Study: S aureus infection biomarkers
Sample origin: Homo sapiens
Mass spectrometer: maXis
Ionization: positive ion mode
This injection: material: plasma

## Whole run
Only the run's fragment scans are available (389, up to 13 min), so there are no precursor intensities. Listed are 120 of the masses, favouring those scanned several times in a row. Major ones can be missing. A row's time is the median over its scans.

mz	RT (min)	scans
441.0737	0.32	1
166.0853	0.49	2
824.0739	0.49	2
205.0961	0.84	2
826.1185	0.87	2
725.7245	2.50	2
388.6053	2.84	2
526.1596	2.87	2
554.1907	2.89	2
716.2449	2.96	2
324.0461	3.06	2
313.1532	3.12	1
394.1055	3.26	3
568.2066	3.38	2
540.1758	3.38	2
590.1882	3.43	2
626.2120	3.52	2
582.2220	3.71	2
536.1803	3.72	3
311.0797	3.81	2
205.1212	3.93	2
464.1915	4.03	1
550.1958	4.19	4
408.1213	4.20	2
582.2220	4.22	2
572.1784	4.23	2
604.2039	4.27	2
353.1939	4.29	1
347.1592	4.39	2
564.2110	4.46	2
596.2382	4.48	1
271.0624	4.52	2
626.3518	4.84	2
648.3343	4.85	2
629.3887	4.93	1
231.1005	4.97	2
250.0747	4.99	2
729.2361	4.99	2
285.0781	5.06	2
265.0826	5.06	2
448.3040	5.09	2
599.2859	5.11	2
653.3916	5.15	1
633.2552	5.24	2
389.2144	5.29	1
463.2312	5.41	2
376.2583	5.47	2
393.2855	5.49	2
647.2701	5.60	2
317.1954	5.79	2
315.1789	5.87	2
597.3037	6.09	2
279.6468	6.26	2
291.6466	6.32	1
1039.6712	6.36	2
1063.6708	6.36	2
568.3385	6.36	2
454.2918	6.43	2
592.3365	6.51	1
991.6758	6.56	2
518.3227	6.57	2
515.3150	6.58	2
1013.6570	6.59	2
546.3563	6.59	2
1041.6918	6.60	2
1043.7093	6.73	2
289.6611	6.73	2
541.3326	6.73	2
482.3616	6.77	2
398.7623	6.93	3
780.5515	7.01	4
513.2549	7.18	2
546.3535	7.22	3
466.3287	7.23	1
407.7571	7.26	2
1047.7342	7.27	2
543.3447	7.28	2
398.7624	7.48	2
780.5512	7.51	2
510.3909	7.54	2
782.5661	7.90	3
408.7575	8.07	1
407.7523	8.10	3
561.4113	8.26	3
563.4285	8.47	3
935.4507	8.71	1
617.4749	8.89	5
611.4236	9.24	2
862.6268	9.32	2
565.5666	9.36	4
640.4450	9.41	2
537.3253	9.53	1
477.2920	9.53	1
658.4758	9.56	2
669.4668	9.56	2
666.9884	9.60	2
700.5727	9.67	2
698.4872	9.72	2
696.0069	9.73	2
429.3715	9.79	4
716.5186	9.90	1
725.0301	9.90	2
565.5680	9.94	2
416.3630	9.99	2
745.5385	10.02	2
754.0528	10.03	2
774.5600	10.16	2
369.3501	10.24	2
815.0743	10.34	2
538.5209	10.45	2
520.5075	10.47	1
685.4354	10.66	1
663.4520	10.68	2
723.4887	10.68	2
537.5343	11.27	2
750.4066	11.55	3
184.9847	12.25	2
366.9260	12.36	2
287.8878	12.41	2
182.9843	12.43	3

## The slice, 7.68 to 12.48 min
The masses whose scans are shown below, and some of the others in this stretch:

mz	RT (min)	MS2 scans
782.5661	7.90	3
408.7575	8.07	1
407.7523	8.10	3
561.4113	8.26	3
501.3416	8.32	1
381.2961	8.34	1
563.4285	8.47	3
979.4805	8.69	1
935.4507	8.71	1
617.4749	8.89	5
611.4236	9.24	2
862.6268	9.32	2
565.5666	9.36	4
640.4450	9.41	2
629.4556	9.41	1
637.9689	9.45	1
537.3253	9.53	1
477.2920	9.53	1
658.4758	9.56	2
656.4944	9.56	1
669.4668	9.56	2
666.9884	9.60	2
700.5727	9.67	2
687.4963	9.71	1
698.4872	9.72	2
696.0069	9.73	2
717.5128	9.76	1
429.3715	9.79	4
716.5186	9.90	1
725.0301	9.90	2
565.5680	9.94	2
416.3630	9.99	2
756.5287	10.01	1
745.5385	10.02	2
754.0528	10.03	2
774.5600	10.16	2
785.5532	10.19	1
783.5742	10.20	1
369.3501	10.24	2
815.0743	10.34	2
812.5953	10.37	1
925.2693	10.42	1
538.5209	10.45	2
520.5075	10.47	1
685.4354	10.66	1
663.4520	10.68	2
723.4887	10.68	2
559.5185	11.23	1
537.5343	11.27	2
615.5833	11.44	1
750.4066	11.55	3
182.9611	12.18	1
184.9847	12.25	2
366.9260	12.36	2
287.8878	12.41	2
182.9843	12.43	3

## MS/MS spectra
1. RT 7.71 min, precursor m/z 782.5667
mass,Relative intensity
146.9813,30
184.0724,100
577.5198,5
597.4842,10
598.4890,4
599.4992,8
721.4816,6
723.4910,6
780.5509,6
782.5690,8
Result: Ion formula probably C44H81NO8P+. Likely class: Glycerophospholipids.
Peak assignments: 184.0724: C5H15NO4P+; 599.4992: C39H67O4+; 723.4910: C41H72O8P+ (C3H9N lost); 782.5690: C44H81NO8P+ (precursor)

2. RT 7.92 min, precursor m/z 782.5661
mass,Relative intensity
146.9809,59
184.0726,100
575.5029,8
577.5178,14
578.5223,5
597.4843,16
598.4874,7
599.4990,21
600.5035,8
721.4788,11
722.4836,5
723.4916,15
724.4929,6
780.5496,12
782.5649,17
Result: Ion formula probably C42H82NNaO8P+. Likely class: Glycerophospholipids.
Peak assignments: 146.9809: C2H5NaO4P+; 723.4916: C39H73NaO8P+ (C3H9N lost); 782.5649: C42H82NNaO8P+ (precursor)

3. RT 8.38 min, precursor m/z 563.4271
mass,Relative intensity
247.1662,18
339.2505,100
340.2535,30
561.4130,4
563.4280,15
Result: Ion formula probably C32H60NaO6+.

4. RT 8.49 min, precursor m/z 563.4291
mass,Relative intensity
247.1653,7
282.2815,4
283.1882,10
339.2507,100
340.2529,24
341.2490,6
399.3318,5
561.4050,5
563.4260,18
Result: Ion formula probably C32H60NaO6+. A better scan would help confirm this.
Peak assignments: 247.1653: C14H24NaO2+; 563.4260: C32H60NaO6+ (precursor)

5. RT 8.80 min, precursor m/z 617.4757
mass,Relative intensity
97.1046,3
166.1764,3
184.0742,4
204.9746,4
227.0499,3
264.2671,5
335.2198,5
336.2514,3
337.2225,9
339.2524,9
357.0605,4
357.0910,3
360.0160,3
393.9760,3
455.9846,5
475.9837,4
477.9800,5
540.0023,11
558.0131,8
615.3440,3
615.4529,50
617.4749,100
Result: Ion formula probably C36H66NaO6+.

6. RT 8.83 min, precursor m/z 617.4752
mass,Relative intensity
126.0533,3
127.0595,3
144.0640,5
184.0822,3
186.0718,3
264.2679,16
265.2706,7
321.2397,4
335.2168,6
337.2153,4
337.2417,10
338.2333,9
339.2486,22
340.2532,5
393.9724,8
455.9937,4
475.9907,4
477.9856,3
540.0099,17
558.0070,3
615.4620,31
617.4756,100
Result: Ion formula probably C36H66NaO6+. A better scan would help confirm this.

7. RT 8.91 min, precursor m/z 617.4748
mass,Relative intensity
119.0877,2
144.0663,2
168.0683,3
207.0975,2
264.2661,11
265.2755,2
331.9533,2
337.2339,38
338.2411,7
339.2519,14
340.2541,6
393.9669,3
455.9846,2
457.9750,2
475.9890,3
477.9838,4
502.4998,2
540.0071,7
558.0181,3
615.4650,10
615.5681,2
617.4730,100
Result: Ion formula probably C36H66NaO6+.
Peak assignments: 207.0975: C10H16NaO3+; 339.2519: C20H35O4+; 617.4730: C36H66NaO6+ (precursor)

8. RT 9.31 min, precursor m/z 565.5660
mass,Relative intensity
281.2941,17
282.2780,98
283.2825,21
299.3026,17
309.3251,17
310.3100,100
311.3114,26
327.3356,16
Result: Likely N-[2-(hexadecanoylamino)ethyl]octadecanamide, CCCCCCCCCCCCCCCCCC(=O)NCCNC(=O)CCCCCCCCCCCCCCC or a close isomer (C36H72N2O2, [M+H]+). Likely class: Fatty Acyls.
Peak assignments: 281.2941: C18H37N2+; 282.2780: C18H36NO+; 299.3026: C18H39N2O+; 309.3251: C20H41N2+; 310.3100: C20H40NO+; 327.3356: C20H43N2O+

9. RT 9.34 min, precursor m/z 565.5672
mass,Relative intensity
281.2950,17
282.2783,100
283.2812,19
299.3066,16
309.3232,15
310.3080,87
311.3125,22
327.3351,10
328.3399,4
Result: Likely N-[2-(hexadecanoylamino)ethyl]octadecanamide, CCCCCCCCCCCCCCCCCC(=O)NCCNC(=O)CCCCCCCCCCCCCCC or a close isomer (C36H72N2O2, [M+H]+). Likely class: Fatty Acyls.
Peak assignments: 281.2950: C18H37N2+; 282.2783: C18H36NO+; 309.3232: C20H41N2+; 310.3080: C20H40NO+; 327.3351: C20H43N2O+

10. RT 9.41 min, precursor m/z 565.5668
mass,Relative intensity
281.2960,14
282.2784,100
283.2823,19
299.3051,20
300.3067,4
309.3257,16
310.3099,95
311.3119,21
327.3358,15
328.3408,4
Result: Likely N-[2-(hexadecanoylamino)ethyl]octadecanamide, CCCCCCCCCCCCCCCCCC(=O)NCCNC(=O)CCCCCCCCCCCCCCC or a close isomer (C36H72N2O2, [M+H]+). Likely class: Fatty Acyls.
Peak assignments: 282.2784: C18H36NO+; 299.3051: C18H39N2O+; 309.3257: C20H41N2+; 310.3099: C20H40NO+; 327.3358: C20H43N2O+

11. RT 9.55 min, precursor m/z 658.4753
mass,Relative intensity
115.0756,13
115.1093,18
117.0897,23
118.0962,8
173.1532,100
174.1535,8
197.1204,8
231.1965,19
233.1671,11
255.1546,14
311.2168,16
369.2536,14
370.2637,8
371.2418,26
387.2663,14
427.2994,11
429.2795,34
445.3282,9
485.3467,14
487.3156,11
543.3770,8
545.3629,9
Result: Low-mass fragments fit 118.0962 C4H12N3O+, 115.0756 C6H11O2+.

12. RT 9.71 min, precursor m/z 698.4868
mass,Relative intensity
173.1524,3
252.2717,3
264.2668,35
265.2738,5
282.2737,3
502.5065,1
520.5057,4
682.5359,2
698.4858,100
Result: Tentative formulas, best first: C35H74NO8P2+ 0.08.

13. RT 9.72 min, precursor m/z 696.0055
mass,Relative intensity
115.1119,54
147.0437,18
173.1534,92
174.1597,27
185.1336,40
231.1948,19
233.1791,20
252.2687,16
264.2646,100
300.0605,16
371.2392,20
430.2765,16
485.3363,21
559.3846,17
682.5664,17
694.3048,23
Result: Low-mass fragments fit 173.1534 C10H21O2+, 115.1119 C7H15O+.

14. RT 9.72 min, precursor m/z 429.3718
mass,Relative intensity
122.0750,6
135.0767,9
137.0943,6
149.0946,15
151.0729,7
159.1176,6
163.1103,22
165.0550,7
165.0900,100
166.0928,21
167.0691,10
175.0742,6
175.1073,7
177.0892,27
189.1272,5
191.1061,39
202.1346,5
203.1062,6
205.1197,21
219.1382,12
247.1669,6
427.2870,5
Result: Composition C29H49O2+; not identified further. A better scan would help confirm this.
Peak assignments: 137.0943: C9H13O+; 149.0946: C10H13O+; 163.1103: C11H15O+; 165.0900: C10H13O2+; 175.0742: C11H11O2+; 177.0892: C11H13O2+; 189.1272: C13H17O+; 191.1061: C12H15O2+; 203.1062: C13H15O2+; 205.1197: C13H17O2+; 219.1382: C14H19O2+; 247.1669: C16H23O2+

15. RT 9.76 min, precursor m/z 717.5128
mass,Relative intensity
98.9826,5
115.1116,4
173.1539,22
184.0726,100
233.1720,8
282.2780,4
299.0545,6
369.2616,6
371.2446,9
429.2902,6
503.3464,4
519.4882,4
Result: A weak lead: PC 30:3, C38H70NO8P, [M+NH4]+.
Peak assignments: 98.9826: H4O4P+; 115.1116: C7H15O+; 173.1539: C10H21O2+; 184.0726: C5H15NO4P+; 233.1720: C12H25O4+; 282.2780: C18H36NO+

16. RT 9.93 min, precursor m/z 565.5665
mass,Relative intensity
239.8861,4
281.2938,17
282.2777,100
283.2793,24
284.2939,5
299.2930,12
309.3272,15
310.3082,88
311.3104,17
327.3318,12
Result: Likely N-[2-(hexadecanoylamino)ethyl]octadecanamide, CCCCCCCCCCCCCCCCCC(=O)NCCNC(=O)CCCCCCCCCCCCCCC or a close isomer (C36H72N2O2, [M+H]+). Likely class: Fatty Acyls.
Peak assignments: 281.2938: C18H37N2+; 282.2777: C18H36NO+; 284.2939: C18H38NO+; 299.2930: C19H39O2+; 310.3082: C20H40NO+

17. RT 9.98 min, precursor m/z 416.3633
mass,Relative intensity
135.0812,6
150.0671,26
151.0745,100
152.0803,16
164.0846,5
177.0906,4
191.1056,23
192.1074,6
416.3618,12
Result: Tentative formulas, best first: C24H51NO2P+ 0.08.

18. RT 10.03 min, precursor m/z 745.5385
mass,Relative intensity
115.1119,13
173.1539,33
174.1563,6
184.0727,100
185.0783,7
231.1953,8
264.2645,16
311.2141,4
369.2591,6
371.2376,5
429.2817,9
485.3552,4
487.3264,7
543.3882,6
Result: Low-mass fragments fit 173.1539 C10H21O2+, 115.1119 C7H15O+.

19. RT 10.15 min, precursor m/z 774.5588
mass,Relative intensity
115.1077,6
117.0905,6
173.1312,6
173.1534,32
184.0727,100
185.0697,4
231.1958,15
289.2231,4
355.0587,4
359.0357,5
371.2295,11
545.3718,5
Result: Probably PC 34:2;O, C42H80NO9P, as [M+H]+.
Peak assignments: 117.0905: C6H13O2+; 173.1312: C13H17+; 173.1534: C10H21O2+; 184.0727: C5H15NO4P+; 231.1958: C13H27O3+; 371.2295: C19H33NO6+•

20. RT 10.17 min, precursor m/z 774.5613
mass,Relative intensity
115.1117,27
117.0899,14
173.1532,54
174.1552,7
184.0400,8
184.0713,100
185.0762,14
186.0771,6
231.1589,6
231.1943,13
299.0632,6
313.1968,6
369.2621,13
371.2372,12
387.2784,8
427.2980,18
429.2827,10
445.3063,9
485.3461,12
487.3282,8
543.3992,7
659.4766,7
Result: Probably PC 34:2;O, C42H80NO9P, as [M+H]+.
Peak assignments: 115.1117: C7H15O+; 117.0899: C6H13O2+; 173.1532: C10H21O2+; 184.0713: C5H15NO4P+; 231.1589: C12H23O4+; 231.1943: C13H27O3+; 313.1968: C17H29O5+; 369.2621: C21H37O5+; 371.2372: C27H31O+; 427.2980: C24H44O4P+; 445.3063: C24H46O5P+; 543.3992: C27H60O8P+; 659.4766: C40H68O5P+

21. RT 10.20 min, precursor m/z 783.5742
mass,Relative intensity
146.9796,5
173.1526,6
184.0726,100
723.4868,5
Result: Ion formula probably C42H82NNaO8P+. What was isolated is the M+1 isotope of that ion.

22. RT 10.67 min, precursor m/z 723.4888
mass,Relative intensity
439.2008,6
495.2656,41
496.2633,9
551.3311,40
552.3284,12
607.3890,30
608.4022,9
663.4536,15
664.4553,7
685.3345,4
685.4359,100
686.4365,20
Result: Ion formula probably C39H73NaO8P+. Another ion of the same compound would help confirm this. Much of the strong signal is not assigned to this ion.

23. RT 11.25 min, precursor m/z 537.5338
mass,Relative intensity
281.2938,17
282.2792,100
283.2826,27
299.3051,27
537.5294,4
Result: Tentatively N-[2-(hexadecanoylamino)ethyl]hexadecanamide, CCCCCCCCCCCCCCCC(=O)NCCNC(=O)CCCCCCCCCCCCCCC or a related isomer (C34H68N2O2, [M+H]+). Likely class: Fatty Acyls.
Peak assignments: 281.2938: C18H37N2+; 282.2792: C18H36NO+; 299.3051: C18H39N2O+; 537.5294: C34H69N2O2+ (precursor)

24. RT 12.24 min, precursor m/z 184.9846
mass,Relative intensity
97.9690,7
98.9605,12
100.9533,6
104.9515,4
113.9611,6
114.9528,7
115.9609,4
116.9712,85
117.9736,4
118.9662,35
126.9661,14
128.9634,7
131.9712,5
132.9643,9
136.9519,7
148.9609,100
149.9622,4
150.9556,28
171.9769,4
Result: Likely inorganic or metal-containing ion.

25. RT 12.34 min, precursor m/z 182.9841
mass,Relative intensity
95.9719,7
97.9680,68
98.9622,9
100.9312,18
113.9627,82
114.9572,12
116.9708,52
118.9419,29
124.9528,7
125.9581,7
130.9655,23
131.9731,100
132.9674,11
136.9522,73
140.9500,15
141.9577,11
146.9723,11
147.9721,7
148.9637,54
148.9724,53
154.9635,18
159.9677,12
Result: Likely inorganic or metal-containing ion.

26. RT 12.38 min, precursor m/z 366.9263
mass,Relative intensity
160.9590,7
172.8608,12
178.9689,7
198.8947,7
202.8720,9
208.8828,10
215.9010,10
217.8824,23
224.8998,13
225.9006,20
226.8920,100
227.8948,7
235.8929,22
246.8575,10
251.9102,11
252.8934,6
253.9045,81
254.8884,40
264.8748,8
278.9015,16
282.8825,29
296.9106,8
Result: Likely inorganic or metal-containing ion.

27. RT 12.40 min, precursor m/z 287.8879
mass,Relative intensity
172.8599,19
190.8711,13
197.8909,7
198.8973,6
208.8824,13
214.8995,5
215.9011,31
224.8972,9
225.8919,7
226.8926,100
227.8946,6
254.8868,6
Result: Likely inorganic or metal-containing ion.

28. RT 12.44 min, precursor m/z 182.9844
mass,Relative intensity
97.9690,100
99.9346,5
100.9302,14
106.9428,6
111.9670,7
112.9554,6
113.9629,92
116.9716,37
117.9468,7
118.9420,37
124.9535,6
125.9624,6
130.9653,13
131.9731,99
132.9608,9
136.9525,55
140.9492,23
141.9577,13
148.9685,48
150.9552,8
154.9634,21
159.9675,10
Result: Likely inorganic or metal-containing ion.

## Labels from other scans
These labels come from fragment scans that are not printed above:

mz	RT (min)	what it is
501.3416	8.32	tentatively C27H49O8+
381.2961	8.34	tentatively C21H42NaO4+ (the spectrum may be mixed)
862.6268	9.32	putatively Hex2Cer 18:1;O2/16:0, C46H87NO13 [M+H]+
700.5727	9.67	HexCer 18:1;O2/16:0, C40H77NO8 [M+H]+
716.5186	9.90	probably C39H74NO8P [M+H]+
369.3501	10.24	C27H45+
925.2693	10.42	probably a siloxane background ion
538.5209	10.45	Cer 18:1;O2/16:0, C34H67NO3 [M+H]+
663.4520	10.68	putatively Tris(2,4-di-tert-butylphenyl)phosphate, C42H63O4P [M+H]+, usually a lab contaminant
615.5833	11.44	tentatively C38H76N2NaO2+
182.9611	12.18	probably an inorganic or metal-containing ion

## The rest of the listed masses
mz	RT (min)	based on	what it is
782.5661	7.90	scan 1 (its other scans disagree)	tentatively C44H81NO8P+
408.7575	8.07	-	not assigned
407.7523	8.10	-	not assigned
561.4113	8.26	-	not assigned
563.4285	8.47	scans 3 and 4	tentatively C32H60NaO6+
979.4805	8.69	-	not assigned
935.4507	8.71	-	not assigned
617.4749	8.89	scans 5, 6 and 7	tentatively C36H66NaO6+
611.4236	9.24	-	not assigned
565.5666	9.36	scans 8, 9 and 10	likely N-[2-(hexadecanoylamino)ethyl]octadecanamide or an isomer, C36H72N2O2 [M+H]+, usually a lab contaminant
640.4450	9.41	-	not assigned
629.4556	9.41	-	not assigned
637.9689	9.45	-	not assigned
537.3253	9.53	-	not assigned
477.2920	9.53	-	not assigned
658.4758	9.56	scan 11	not assigned
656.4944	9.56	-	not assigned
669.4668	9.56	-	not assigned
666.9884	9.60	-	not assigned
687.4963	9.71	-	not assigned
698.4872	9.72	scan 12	not assigned
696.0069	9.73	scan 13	not assigned
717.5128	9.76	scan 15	tentatively PC 30:3, C38H70NO8P [M+NH4]+
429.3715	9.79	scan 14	probably C29H49O2+
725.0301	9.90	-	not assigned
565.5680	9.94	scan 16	likely N-[2-(hexadecanoylamino)ethyl]octadecanamide or an isomer, C36H72N2O2 [M+H]+, usually a lab contaminant
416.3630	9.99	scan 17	not assigned
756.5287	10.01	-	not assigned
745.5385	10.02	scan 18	not assigned
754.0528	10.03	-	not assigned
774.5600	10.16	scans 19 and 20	likely PC 34:2;O, C42H80NO9P [M+H]+
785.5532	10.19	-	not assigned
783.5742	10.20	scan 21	perhaps an isotope peak of C42H82NNaO8P+
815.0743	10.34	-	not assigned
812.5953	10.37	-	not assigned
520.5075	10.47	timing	probably [M+H-H2O]+ of the molecule that gives 538.5209 (Cer 18:1;O2/16:0)
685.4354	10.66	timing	probably [M+Na]+ of the molecule that gives 663.4520 (putatively Tris(2,4-di-tert-butylphenyl)phosphate), usually a lab contaminant
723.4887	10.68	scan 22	tentatively C39H73NaO8P+ (the spectrum may be mixed)
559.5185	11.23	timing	probably [M+Na]+ of the molecule that gives 537.5343 (tentatively N-[2-(hexadecanoylamino)ethyl]hexadecanamide or an isomer), usually a lab contaminant
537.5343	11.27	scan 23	tentatively N-[2-(hexadecanoylamino)ethyl]hexadecanamide or an isomer, C34H68N2O2 [M+H]+, usually a lab contaminant
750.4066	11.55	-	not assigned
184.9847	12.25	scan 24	probably an inorganic or metal-containing ion
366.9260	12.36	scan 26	probably an inorganic or metal-containing ion
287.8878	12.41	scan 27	probably an inorganic or metal-containing ion
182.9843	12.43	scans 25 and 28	probably an inorganic or metal-containing ion

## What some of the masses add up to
- At 10.45 min, 2 masses probably come from one molecule, Cer 18:1;O2/16:0 (C34H67NO3): 538.5209 [M+H]+ and 520.5075 [M+H-H2O]+.
- At 10.68 min, 2 masses probably come from one molecule, putatively Tris(2,4-di-tert-butylphenyl)phosphate (C42H63O4P), usually a lab contaminant: 663.4520 [M+H]+ and 685.4354 [M+Na]+.
- At 11.27 min, 2 masses probably come from one molecule, tentatively N-[2-(hexadecanoylamino)ethyl]hexadecanamide or an isomer (C34H68N2O2), usually a lab contaminant: 537.5343 [M+H]+ and 559.5185 [M+Na]+.